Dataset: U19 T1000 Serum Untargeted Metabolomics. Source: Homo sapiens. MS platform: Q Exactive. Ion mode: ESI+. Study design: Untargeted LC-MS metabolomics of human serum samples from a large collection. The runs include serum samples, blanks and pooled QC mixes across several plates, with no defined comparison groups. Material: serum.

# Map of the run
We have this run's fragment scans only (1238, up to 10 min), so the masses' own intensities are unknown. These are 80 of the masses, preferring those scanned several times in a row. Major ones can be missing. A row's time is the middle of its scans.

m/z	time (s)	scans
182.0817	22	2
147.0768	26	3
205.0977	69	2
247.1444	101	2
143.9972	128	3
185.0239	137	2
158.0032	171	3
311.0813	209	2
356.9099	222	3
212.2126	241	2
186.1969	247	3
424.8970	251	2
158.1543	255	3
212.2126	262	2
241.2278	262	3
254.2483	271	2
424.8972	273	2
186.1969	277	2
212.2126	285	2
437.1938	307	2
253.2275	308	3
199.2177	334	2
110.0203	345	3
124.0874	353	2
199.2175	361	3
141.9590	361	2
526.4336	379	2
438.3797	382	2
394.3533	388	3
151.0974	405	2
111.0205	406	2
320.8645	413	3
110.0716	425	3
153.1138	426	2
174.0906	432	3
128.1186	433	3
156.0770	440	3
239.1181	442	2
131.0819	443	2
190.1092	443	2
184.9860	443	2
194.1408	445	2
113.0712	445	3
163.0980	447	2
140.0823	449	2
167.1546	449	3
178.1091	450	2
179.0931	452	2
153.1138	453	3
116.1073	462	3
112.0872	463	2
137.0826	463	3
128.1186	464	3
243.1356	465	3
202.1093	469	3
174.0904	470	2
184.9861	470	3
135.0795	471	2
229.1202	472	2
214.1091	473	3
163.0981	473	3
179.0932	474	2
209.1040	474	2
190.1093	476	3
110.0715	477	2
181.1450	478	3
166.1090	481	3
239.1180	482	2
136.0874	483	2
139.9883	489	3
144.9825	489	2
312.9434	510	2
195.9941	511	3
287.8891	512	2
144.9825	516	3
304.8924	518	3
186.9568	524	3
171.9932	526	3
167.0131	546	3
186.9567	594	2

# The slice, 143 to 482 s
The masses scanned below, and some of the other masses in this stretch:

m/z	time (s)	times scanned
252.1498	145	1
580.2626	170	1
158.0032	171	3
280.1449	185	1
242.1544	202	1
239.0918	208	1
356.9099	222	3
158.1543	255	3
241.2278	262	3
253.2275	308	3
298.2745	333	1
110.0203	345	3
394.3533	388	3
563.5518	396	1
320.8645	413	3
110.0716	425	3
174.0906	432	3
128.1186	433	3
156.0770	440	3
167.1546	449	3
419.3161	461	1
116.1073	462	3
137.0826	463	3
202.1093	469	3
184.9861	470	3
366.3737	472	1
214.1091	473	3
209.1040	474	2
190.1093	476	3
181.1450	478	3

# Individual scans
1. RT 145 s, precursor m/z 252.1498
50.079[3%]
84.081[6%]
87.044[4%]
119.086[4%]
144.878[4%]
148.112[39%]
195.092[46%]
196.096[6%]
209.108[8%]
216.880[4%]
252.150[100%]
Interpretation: C16H18N3+; most likely C16H17N3 as [M+H]+. No structure assigned. Estimated probability 0.82.
Peaks:
- m/z 84.081 C5H10N+
- m/z 119.086 C9H11+
- m/z 148.112 C10H14N+
- m/z 195.092 C13H11N2+ (C3H7N lost)
- m/z 209.108 C14H13N2+ (C2H5N lost)
- m/z 252.150 precursor
Possible structures for C16H17N3 [M+H]+ (probability):
- 0.21 N-demethylmirtazapine, c1ccc2c(c1)Cc1cccnc1N1CCNCC21
- 0.14 2-(4-methylpiperazin-1-yl)benzo[cd]indole, CN1CCN(C2=Nc3cccc4cccc2c34)CC1
- 0.04 Cc1cc2c3ccccc3nc-2c2n1C(C)NCC2
- 0.61 none of these

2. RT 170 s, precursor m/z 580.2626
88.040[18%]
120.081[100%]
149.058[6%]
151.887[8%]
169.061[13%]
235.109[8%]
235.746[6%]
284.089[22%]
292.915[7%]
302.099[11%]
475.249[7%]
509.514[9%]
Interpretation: C26H38N5O10+; most likely C26H37N5O10 as [M+H]+. No structure assigned. Estimated probability 0.96.
Peaks:
- m/z 88.040 C3H6NO2+
- m/z 120.081 C8H10N+
- m/z 169.061 C7H9N2O3+
- m/z 235.109 C12H15N2O3+
- m/z 284.089 C11H14N3O6+
- m/z 302.099 C11H16N3O7+
Possible structures for C26H37N5O10 [M+H]+ (probability):
- 0.06 CC(C)CC(NC(=O)C(Cc1ccccc1)NC(=O)C(CC(=O)O)NC(=O)CNC(=O)C(N)CCC(=O)O)C(=O)O (in silico)
- 0.04 CCC(C)C(NC(=O)C(Cc1ccccc1)NC(=O)C(CC(=O)O)NC(=O)CNC(=O)C(N)CCC(=O)O)C(=O)O (in silico)
- 0.90 none of these

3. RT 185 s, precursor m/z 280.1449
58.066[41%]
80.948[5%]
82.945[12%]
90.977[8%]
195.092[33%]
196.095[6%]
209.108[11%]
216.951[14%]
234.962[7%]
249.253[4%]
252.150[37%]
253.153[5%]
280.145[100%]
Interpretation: C17H18N3O+; most likely C17H17N3O as [M+H]+. No structure assigned. Estimated probability 0.94.
Peaks:
- m/z 58.066 C3H8N+
- m/z 195.092 C13H11N2+ (C4H7NO lost)
- m/z 209.108 C14H13N2+ (C3H5NO lost)
- m/z 252.150 C16H18N3+ (CO lost)
- m/z 280.145 precursor
Possible structures for C17H17N3O [M+H]+ (probability):
- 0.50 CN1CCN2c3ncccc3Cc3ccccc3C2C1=O
- 0.50 none of these

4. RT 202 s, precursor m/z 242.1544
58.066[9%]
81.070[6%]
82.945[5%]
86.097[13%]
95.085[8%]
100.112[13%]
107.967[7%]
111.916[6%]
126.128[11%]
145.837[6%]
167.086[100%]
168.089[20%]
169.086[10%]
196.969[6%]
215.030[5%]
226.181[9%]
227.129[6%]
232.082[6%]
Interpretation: Composition C16H20NO+; not identified further. Estimated probability 0.95.
Peaks:
- m/z 58.066 C3H8N+
- m/z 81.070 C6H9+
- m/z 86.097 C5H12N+
- m/z 95.085 C7H11+
- m/z 100.112 C6H14N+
- m/z 126.128 C8H16N+
- m/z 167.086 C13H11+ (C3H9NO lost)

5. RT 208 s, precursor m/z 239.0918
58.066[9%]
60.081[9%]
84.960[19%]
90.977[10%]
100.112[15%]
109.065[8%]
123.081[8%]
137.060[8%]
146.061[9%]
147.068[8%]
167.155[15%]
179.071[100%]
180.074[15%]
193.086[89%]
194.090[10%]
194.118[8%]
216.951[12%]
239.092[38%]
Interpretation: C12H15O5+; most likely C12H14O5 as [M+H]+. No structure assigned. Estimated probability 0.96.
Peaks:
- m/z 109.065 C7H9O+
- m/z 123.081 C8H11O+
- m/z 137.060 C8H9O2+
- m/z 179.071 C10H11O3+ (C2H4O2 lost)
- m/z 193.086 C11H13O3+ (CH2O2 lost)
- m/z 239.092 precursor
Possible structures for C12H14O5 [M+H]+ (probability):
- 0.06 3-(4-methoxyphenyl)pentanedioic acid, COc1ccc(C(CC(=O)O)CC(=O)O)cc1
- 0.05 3,4-dimethyl-5-carboxyethyl-2-furanacrylic acid, Cc1c(C=CC(=O)O)oc(CCC(=O)O)c1C
- 0.04 3-carboxy-4-methyl-5-propylene-2-furanpropanoic acid, CC=Cc1oc(CCC(=O)O)c(C(=O)O)c1C
- 0.85 none of these

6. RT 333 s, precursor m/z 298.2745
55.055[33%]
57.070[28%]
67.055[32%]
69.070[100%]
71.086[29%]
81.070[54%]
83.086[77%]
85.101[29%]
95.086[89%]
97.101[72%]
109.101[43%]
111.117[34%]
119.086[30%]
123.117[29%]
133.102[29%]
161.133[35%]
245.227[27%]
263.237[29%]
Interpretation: Composition C18H36NO2+; not identified further. Estimated probability 1.00.
Peaks:
- m/z 55.055 C4H7+
- m/z 57.070 C4H9+
- m/z 67.055 C5H7+
- m/z 69.070 C5H9+
- m/z 71.086 C5H11+
- m/z 81.070 C6H9+
- m/z 83.086 C6H11+
- m/z 85.101 C6H13+
- m/z 95.086 C7H11+
- m/z 97.101 C7H13+
- m/z 109.101 C8H13+
- m/z 111.117 C8H15+
- m/z 119.086 C9H11+
- m/z 123.117 C9H15+
- m/z 133.102 C10H13+
- m/z 161.133 C12H17+
- m/z 245.227 C18H29+ (2 H2O + NH3 lost)
- m/z 263.237 C18H31O+ (H2O + NH3 lost)

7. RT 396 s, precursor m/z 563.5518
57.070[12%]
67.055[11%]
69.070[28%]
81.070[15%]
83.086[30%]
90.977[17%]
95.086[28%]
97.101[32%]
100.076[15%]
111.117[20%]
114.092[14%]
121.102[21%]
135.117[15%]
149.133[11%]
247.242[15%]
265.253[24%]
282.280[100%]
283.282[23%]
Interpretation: Composition C36H71N2O2+; not identified further. Estimated probability 1.00. Class: Fatty Acyls.
Peaks:
- m/z 57.070 C4H9+
- m/z 67.055 C5H7+
- m/z 69.070 C5H9+
- m/z 81.070 C6H9+
- m/z 83.086 C6H11+
- m/z 95.086 C7H11+
- m/z 97.101 C7H13+
- m/z 100.076 C5H10NO+
- m/z 111.117 C8H15+
- m/z 114.092 C6H12NO+
- m/z 121.102 C9H13+
- m/z 135.117 C10H15+
- m/z 149.133 C11H17+
- m/z 247.242 C18H31+
- m/z 265.253 C18H33O+
- m/z 282.280 C18H36NO+

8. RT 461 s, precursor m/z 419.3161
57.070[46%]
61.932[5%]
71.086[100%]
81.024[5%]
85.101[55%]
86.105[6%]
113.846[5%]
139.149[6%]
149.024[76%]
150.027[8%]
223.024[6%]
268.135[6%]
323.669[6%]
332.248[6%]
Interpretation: Ion C26H43O4+; neutral C26H42O4, RDBE 6; structure open.
Peaks:
- m/z 57.070 C4H9+
- m/z 71.086 C5H11+
- m/z 85.101 C6H13+
- m/z 139.149 C10H19+
- m/z 149.024 C8H5O3+

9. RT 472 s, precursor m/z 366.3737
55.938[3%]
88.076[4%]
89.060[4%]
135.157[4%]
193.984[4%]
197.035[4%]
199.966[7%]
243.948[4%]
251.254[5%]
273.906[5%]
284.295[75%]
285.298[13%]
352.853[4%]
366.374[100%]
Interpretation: C24H48NO+; most likely C24H47NO as [M+H]+. No structure assigned. Estimated probability 0.91.
Peaks:
- m/z 88.076 C4H10NO+
- m/z 284.295 C18H38NO+ (C6H10 lost)
- m/z 366.374 precursor
Possible structures for C24H47NO [M+H]+ (probability):
- 0.47 N-cyclohexyloctadecanamide, CCCCCCCCCCCCCCCCCC(=O)NC1CCCCC1
- 0.53 none of these

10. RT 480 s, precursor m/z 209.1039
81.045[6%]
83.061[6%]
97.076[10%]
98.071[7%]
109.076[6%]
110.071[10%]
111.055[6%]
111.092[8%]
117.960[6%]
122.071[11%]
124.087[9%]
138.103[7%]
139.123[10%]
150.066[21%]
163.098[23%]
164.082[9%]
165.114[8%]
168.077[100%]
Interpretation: Best ion formula, uncertain: C9H13N4O2+. Estimated probability 0.88.
Peaks:
- m/z 81.045 C4H5N2+
- m/z 83.061 C4H7N2+
- m/z 97.076 C5H9N2+
- m/z 98.071 C4H8N3+
- m/z 109.076 C6H9N2+
- m/z 110.071 C5H8N3+ (C4H5NO2 lost)
- m/z 111.055 C5H7N2O+ (C4H6N2O lost)
- m/z 111.092 C6H11N2+ (C3H2N2O2 lost)
- m/z 122.071 C6H8N3+ (C3H5NO2 lost)
- m/z 124.087 C6H10N3+ (C3H3NO2 lost)
- m/z 138.103 C7H12N3+ (C2HNO2 lost)
- m/z 150.066 C7H8N3O+ (C2H5NO lost)
- m/z 163.098 C8H11N4+ (CH2O2 lost)
- m/z 164.082 C8H10N3O+ (CH3NO lost)
- m/z 165.114 C8H13N4+ (CO2 lost)
- m/z 168.077 C7H10N3O2+ (C2H3N lost)

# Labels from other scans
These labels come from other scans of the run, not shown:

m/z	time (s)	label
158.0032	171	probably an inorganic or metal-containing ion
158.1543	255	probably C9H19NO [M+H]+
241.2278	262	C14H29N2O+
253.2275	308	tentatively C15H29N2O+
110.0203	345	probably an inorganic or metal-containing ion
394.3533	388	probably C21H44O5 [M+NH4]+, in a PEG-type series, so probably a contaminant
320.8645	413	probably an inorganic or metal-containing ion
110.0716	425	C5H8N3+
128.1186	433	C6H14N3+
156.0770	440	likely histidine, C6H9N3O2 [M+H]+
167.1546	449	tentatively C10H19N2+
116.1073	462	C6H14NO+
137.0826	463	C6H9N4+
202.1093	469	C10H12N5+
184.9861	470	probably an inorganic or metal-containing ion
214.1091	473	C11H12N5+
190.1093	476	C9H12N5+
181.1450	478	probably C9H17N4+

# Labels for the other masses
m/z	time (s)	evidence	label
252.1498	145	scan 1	probably C16H17N3 [M+H]+
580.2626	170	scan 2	probably C26H37N5O10 [M+H]+
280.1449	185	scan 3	probably C17H17N3O [M+H]+
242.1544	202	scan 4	C16H20NO+
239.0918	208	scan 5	probably C12H14O5 [M+H]+
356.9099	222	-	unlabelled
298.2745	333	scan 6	C18H36NO2+
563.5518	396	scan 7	C36H71N2O2+
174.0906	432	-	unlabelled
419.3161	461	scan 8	C26H43O4+
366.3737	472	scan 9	probably C24H47NO [M+H]+
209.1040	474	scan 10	tentatively C9H13N4O2+